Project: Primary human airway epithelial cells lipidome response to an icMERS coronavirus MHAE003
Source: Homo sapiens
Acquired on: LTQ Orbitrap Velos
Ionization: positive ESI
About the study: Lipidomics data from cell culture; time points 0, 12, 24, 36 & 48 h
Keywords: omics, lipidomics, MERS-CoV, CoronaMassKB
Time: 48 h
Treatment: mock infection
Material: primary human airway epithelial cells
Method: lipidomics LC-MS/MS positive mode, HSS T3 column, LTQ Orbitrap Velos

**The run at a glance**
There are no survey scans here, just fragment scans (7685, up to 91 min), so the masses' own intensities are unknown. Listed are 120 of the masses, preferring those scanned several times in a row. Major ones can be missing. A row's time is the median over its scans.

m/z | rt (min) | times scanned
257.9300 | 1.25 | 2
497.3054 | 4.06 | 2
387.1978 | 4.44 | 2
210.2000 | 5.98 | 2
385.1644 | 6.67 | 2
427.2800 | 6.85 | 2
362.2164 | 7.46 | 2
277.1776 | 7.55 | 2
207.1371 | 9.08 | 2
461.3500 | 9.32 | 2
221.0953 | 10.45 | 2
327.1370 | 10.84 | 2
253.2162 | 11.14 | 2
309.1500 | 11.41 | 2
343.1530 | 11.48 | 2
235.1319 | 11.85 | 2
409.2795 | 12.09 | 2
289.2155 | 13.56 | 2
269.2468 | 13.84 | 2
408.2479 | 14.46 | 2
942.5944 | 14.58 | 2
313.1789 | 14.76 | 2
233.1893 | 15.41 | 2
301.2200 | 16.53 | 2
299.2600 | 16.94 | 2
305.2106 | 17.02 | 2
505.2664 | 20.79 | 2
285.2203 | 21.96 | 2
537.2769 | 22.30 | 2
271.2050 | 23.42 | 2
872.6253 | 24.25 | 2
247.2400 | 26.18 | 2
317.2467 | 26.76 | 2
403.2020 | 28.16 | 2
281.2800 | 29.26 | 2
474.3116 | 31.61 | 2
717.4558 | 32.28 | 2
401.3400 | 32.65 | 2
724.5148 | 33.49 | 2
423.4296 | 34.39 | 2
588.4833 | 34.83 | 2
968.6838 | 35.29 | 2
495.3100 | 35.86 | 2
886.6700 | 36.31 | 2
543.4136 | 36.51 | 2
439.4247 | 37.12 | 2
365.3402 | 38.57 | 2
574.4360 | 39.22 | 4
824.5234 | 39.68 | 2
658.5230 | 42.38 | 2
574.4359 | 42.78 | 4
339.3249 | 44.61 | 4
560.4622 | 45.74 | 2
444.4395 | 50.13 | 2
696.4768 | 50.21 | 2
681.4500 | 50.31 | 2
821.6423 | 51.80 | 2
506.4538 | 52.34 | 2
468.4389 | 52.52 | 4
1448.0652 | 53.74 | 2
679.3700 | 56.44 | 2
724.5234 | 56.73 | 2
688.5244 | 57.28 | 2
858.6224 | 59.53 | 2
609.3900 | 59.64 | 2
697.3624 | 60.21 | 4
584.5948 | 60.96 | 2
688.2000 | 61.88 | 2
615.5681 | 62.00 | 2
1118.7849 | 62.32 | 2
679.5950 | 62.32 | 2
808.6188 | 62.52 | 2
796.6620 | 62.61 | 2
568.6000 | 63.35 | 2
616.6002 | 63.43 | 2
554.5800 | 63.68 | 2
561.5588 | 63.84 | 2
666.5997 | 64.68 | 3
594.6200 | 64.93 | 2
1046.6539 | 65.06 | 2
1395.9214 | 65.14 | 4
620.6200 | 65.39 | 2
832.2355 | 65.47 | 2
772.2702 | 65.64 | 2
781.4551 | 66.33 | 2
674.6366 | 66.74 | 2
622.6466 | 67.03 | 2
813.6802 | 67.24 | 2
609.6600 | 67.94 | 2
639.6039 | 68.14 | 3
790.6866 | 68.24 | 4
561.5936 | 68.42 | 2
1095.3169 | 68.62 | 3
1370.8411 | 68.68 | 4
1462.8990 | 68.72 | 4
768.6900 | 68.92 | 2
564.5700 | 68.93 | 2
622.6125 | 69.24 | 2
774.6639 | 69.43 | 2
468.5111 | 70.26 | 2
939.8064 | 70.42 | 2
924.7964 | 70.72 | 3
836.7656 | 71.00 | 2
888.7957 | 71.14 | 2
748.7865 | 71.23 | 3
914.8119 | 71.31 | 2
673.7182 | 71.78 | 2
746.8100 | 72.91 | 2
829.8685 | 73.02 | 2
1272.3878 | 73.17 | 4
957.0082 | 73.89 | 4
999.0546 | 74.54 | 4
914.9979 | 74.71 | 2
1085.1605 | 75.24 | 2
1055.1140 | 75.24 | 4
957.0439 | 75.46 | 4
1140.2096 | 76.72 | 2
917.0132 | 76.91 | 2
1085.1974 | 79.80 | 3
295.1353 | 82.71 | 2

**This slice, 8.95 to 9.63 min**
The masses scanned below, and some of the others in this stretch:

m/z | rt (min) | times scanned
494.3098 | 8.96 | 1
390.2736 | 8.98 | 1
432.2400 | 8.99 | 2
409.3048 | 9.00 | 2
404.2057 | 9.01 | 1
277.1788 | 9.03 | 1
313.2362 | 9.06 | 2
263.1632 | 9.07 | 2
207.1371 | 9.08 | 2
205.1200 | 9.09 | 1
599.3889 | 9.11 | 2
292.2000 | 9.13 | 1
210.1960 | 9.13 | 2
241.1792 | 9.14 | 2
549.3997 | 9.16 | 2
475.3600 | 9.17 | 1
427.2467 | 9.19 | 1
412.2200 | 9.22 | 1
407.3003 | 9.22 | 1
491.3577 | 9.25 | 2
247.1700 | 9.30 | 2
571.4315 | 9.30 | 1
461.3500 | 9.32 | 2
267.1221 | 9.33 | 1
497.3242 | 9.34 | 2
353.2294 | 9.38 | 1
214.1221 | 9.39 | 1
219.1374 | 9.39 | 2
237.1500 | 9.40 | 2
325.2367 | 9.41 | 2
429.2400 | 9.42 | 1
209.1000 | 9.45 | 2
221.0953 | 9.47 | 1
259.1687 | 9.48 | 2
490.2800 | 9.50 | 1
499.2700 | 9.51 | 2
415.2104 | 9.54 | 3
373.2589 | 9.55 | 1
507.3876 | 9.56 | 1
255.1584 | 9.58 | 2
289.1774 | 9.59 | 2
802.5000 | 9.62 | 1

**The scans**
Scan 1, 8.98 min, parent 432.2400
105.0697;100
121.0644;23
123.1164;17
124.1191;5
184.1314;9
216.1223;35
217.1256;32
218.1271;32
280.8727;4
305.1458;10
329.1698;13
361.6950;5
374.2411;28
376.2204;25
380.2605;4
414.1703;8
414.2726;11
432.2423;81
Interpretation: Small ions: 123.1164 C9H15+, 105.0697 C8H9+.

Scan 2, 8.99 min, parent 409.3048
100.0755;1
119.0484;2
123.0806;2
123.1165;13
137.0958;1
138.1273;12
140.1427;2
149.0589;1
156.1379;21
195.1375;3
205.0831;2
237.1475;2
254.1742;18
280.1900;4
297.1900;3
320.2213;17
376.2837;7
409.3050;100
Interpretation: C23H41N2O4+; most likely C23H40N2O4 as [M+H]+. No structure assigned. (p = 0.88).
Fragment ions:
  m/z 409.3050 C23H41N2O4+ precursor
  m/z 320.2213 C19H30NO3+
  m/z 280.1900 C16H26NO3+
  m/z 254.1742 C14H24NO3+
  m/z 237.1475 C14H21O3+
  m/z 195.1375 C12H19O2+
  m/z 156.1379 C9H18NO+
  m/z 149.0589 C9H9O2+
  m/z 140.1427 C9H18N+
  m/z 138.1273 C9H16N+
  m/z 137.0958 C9H13O+
  m/z 123.1165 C9H15+
  m/z 123.0806 C8H11O+
  m/z 119.0484 C8H7O+
  m/z 100.0755 C5H10NO+

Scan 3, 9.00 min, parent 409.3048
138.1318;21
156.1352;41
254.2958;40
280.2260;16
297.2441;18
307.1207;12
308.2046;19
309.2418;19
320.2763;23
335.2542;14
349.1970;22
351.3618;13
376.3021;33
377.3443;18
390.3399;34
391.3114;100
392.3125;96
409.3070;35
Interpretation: Ion formula C23H41N2O4+; adduct and structure open. A better scan would help confirm this. Much of the strong signal is not assigned to this ion.

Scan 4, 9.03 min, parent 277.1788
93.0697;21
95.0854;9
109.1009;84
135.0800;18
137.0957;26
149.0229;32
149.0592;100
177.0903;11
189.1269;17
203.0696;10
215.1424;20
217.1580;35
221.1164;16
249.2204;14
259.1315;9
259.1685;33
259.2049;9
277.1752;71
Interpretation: Ion formula C17H25O3+; adduct and structure open. (p = 1.00).
Fragment ions:
  m/z 259.1685 C17H23O2+
  m/z 221.1164 C13H17O3+
  m/z 217.1580 C15H21O+
  m/z 215.1424 C15H19O+
  m/z 189.1269 C13H17O+
  m/z 177.0903 C11H13O2+
  m/z 149.0592 C9H9O2+
  m/z 149.0229 C8H5O3+
  m/z 137.0957 C9H13O+
  m/z 135.0800 C9H11O+
  m/z 109.1009 C8H13+
  m/z 95.0854 C7H11+
  m/z 93.0697 C7H9+

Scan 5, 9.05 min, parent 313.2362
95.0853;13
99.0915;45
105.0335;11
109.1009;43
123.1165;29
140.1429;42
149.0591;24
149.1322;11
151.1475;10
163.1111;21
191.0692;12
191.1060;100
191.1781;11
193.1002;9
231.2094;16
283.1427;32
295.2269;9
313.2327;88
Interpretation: Best ion formula, uncertain: C18H33O4+. This spectrum alone may not be enough to confirm it.

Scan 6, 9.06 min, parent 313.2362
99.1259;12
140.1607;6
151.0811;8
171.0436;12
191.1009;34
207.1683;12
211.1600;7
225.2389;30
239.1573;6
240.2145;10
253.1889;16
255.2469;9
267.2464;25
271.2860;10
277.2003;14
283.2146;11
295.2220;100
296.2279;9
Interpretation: Best ion formula, uncertain: C18H33O4+. Much of the strong signal is not assigned to this ion.

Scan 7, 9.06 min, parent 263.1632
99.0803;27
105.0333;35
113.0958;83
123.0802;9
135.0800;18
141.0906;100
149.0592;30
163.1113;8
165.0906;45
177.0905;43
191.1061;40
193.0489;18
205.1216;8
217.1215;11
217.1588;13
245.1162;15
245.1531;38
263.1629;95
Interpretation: C16H23O3+; most likely C16H22O3 as [M+H]+. No structure assigned. (p = 0.95).
Fragment ions:
  m/z 263.1629 C16H23O3+ precursor
  m/z 245.1531 C16H21O2+
  m/z 217.1588 C15H21O+
  m/z 217.1215 C14H17O2+
  m/z 205.1216 C13H17O2+
  m/z 191.1061 C12H15O2+
  m/z 177.0905 C11H13O2+
  m/z 165.0906 C10H13O2+
  m/z 163.1113 C11H15O+
  m/z 149.0592 C9H9O2+
  m/z 141.0906 C8H13O2+
  m/z 135.0800 C9H11O+
  m/z 123.0802 C8H11O+
  m/z 113.0958 C7H13O+
  m/z 105.0333 C7H5O+
  m/z 99.0803 C6H11O+

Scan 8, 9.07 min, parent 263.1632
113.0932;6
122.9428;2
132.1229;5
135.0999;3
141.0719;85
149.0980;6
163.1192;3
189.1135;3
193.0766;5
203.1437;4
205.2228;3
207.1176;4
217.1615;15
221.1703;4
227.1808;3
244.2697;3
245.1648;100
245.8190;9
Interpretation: Ion formula C16H23O3+; adduct and structure open. A better scan would help confirm this. Much of the strong signal is not assigned to this ion.

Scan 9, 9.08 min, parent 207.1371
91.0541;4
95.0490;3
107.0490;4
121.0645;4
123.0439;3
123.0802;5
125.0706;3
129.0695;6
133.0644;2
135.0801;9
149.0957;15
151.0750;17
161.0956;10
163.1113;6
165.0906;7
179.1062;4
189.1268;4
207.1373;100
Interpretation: C13H19O2+; most likely C13H18O2 as [M+H]+. No structure assigned. (p = 0.78).
Fragment ions:
  m/z 207.1373 C13H19O2+ precursor
  m/z 189.1268 C13H17O+
  m/z 179.1062 C11H15O2+
  m/z 165.0906 C10H13O2+
  m/z 163.1113 C11H15O+
  m/z 161.0956 C11H13O+
  m/z 151.0750 C9H11O2+
  m/z 149.0957 C10H13O+
  m/z 135.0801 C9H11O+
  m/z 133.0644 C9H9O+
  m/z 129.0695 C10H9+
  m/z 123.0802 C8H11O+
  m/z 123.0439 C7H7O2+
  m/z 121.0645 C8H9O+
  m/z 107.0490 C7H7O+
  m/z 95.0490 C6H7O+
  m/z 91.0541 C7H7+

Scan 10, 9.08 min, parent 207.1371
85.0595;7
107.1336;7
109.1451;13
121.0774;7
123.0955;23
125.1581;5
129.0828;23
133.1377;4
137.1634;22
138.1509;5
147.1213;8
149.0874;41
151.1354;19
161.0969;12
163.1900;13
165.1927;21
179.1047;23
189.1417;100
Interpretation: Best ion formula, uncertain: C13H19O2+. Much of the strong signal is not assigned to this ion.

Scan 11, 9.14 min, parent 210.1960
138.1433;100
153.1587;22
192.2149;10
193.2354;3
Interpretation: Ion formula C12H24N3+; adduct and structure open. A better scan would help confirm this. Much of the strong signal is not assigned to this ion.

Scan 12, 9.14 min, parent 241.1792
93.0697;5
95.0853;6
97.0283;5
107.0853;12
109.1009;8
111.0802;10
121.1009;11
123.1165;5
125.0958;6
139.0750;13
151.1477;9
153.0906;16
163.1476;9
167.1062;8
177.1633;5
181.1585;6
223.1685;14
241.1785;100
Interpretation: Ion formula C14H25O3+; adduct and structure open. (p = 1.00).
Fragment ions:
  m/z 241.1785 C14H25O3+ precursor
  m/z 223.1685 C14H23O2+
  m/z 181.1585 C12H21O+
  m/z 177.1633 C13H21+
  m/z 167.1062 C10H15O2+
  m/z 163.1476 C12H19+
  m/z 153.0906 C9H13O2+
  m/z 151.1477 C11H19+
  m/z 139.0750 C8H11O2+
  m/z 125.0958 C8H13O+
  m/z 123.1165 C9H15+
  m/z 121.1009 C9H13+
  m/z 111.0802 C7H11O+
  m/z 109.1009 C8H13+
  m/z 107.0853 C8H11+
  m/z 97.0283 C5H5O2+
  m/z 95.0853 C7H11+
  m/z 93.0697 C7H9+

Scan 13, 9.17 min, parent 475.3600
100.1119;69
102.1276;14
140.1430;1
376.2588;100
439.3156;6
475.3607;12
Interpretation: Small ions: 102.1276 C6H16N+, 100.1119 C6H14N+.

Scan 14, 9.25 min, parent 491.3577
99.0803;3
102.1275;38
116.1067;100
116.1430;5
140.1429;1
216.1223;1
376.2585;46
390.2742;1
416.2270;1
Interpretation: Small ions: 102.1275 C6H16N+. Ranked ion formulas (unconfirmed): C27H47N4O4+ 0.11.

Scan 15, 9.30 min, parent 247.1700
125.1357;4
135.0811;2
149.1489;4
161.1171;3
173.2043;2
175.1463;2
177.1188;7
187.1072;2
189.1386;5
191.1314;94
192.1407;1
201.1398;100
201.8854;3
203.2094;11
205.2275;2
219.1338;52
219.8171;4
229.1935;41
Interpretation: Ion formula C16H23O2+; adduct and structure open. A better scan would help confirm this. Much of the strong signal is not assigned to this ion.

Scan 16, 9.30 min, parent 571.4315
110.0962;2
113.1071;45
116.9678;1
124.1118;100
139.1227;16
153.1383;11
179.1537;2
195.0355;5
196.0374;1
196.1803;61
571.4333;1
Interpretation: Small ions: 153.1383 C9H17N2+, 139.1227 C8H15N2+, 124.1118 C8H14N+, 113.1071 C6H13N2+.

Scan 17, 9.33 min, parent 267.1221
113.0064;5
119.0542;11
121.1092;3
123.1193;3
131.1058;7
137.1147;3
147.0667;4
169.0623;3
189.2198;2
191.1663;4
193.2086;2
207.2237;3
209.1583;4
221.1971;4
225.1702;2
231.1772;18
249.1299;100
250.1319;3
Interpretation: Best ion formula, uncertain: C14H19O5+. A better scan would help confirm this. Much of the strong signal is not assigned to this ion.

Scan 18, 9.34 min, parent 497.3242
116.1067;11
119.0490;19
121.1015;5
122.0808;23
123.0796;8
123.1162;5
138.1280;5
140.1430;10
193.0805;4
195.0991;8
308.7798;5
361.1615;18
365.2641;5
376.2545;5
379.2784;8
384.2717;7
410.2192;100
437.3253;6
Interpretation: Small ions: 140.1430 C9H18N+, 138.1280 C9H16N+, 123.1162 C9H15+, 122.0808 C4H12NO3+, 121.1015 C9H13+.

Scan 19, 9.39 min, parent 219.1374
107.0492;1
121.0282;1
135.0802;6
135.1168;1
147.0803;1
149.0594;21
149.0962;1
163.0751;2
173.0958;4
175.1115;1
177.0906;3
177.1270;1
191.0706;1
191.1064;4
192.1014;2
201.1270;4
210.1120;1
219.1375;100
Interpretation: Ion formula C14H19O2+; adduct and structure open. (p = 1.00).
Fragment ions:
  m/z 219.1375 C14H19O2+ precursor
  m/z 201.1270 C14H17O+
  m/z 191.1064 C12H15O2+
  m/z 177.1270 C12H17O+
  m/z 177.0906 C11H13O2+
  m/z 175.1115 C12H15O+
  m/z 173.0958 C12H13O+
  m/z 163.0751 C10H11O2+
  m/z 149.0962 C10H13O+
  m/z 149.0594 C9H9O2+
  m/z 147.0803 C10H11O+
  m/z 135.1168 C10H15+
  m/z 135.0802 C9H11O+
  m/z 121.0282 C7H5O2+
  m/z 107.0492 C7H7O+

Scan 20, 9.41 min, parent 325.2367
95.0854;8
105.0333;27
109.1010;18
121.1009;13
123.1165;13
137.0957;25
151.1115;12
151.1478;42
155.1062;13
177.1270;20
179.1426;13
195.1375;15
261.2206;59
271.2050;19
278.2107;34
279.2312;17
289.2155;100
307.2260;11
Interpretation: C19H33O4+; most likely C19H32O4 as [M+H]+. No structure assigned. (p = 0.92).
Fragment ions:
  m/z 307.2260 C19H31O3+
  m/z 289.2155 C19H29O2+
  m/z 279.2312 C18H31O2+
  m/z 271.2050 C19H27O+
  m/z 261.2206 C18H29O+
  m/z 195.1375 C12H19O2+
  m/z 179.1426 C12H19O+
  m/z 177.1270 C12H17O+
  m/z 155.1062 C9H15O2+
  m/z 151.1478 C11H19+
  m/z 151.1115 C10H15O+
  m/z 137.0957 C9H13O+
  m/z 123.1165 C9H15+
  m/z 121.1009 C9H13+
  m/z 109.1010 C8H13+
  m/z 105.0333 C7H5O+
  m/z 95.0854 C7H11+

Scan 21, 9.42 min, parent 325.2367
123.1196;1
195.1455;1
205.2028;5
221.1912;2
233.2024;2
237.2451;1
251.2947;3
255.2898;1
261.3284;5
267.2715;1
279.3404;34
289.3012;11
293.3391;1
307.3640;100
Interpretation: Ion formula C19H33O4+; adduct and structure open. A better scan would help confirm this. Much of the strong signal is not assigned to this ion.

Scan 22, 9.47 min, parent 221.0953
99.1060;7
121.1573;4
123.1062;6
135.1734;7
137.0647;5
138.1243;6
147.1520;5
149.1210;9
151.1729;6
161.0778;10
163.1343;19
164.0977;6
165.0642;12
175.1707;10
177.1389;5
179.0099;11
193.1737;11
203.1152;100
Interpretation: Best ion formula, uncertain: C16H13O+. A better scan would help confirm this. Much of the strong signal is not assigned to this ion.

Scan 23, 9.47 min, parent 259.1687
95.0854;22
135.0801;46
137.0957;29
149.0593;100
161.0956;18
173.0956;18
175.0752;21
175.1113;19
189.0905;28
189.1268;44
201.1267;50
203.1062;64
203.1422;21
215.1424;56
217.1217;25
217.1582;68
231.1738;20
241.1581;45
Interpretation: The ion is best explained as C17H23O2+.
Fragment ions:
  m/z 241.1581 C17H21O+
  m/z 231.1738 C16H23O+
  m/z 217.1582 C15H21O+
  m/z 217.1217 C14H17O2+
  m/z 215.1424 C15H19O+
  m/z 203.1422 C14H19O+
  m/z 203.1062 C13H15O2+
  m/z 201.1267 C14H17O+
  m/z 189.1268 C13H17O+
  m/z 189.0905 C12H13O2+
  m/z 175.1113 C12H15O+
  m/z 175.0752 C11H11O2+
  m/z 173.0956 C12H13O+
  m/z 161.0956 C11H13O+
  m/z 149.0593 C9H9O2+
  m/z 137.0957 C9H13O+
  m/z 135.0801 C9H11O+
  m/z 95.0854 C7H11+

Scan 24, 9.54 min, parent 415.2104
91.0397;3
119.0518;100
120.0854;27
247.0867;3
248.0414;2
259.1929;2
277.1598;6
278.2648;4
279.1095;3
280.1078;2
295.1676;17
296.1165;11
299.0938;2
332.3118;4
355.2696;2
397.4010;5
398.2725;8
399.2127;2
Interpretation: Best ion formula, uncertain: C24H31O6+. Much of the strong signal is not assigned to this ion.

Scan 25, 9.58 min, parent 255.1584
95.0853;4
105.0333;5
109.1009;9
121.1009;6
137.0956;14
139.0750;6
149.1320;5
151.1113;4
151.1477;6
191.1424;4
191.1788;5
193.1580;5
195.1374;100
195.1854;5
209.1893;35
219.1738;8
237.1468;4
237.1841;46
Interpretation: Best ion formula, uncertain: C14H23O4+. Another ion of the same compound would help confirm this. (p = 0.74).
Fragment ions:
  m/z 237.1468 C14H21O3+
  m/z 195.1374 C12H19O2+
  m/z 193.1580 C13H21O+
  m/z 191.1424 C13H19O+
  m/z 151.1477 C11H19+
  m/z 151.1113 C10H15O+
  m/z 149.1320 C11H17+
  m/z 139.0750 C8H11O2+
  m/z 137.0956 C9H13O+
  m/z 121.1009 C9H13+
  m/z 109.1009 C8H13+
  m/z 105.0333 C7H5O+

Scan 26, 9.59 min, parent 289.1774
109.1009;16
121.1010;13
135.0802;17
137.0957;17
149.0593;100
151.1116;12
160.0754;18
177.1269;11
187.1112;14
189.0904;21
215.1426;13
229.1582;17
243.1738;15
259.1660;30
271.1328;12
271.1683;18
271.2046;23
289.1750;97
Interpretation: Losses from the precursor: H2O to 271.1683, CH2O2 to 243.1738, C2H4O2 to 229.1582. Ranked ion formulas (unconfirmed): C18H25O3+ 0.72. Assuming C18H25O3+: assigned ions: 271.1683 C18H23O2+, 243.1738 C17H23O+, 229.1582 C16H21O+, 215.1426 C15H19O+, 189.0904 C12H13O2+, 187.1112 C13H15O+, 177.1269 C12H17O+, 151.1116 C10H15O+, 149.0593 C9H9O2+, 137.0957 C9H13O+, 135.0802 C9H11O+, 121.1010 C9H13+, 109.1009 C8H13+.

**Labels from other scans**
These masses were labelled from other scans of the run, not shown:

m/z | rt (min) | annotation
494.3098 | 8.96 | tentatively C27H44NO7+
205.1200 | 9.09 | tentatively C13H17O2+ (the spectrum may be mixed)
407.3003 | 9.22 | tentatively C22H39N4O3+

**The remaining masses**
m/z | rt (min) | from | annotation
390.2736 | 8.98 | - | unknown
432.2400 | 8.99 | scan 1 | unknown
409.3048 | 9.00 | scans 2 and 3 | probably C23H40N2O4 [M+H]+
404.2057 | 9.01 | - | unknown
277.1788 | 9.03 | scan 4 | C17H25O3+
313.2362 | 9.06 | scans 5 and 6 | tentatively C18H33O4+
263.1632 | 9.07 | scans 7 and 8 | probably C16H22O3 [M+H]+
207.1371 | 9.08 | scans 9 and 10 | probably C13H18O2 [M+H]+
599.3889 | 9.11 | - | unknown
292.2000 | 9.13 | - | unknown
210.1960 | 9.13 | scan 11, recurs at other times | probably C12H24N3+ (the spectrum may be mixed) (perhaps background, or a peak's tail)
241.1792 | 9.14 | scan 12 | C14H25O3+
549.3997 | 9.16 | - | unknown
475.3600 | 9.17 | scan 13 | unknown
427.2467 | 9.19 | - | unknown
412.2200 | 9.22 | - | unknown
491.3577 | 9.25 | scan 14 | unknown
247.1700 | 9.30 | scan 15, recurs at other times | probably C16H23O2+ (the spectrum may be mixed) (perhaps background, or a peak's tail)
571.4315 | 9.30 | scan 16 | unknown
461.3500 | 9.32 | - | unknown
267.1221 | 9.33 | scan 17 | tentatively C14H19O5+ (the spectrum may be mixed)
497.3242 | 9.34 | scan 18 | unknown
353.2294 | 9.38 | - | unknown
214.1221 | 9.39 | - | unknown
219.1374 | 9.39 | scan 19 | C14H19O2+
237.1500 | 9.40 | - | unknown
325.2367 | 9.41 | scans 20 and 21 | probably C19H32O4 [M+H]+
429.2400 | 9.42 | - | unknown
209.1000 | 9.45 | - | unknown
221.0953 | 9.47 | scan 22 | tentatively C16H13O+ (the spectrum may be mixed)
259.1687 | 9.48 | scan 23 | C17H23O2+
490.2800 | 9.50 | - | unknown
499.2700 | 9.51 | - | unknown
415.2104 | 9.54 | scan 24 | tentatively C24H31O6+ (the spectrum may be mixed)
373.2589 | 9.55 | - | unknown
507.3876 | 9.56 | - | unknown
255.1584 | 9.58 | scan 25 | tentatively C14H23O4+
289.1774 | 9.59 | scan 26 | unknown
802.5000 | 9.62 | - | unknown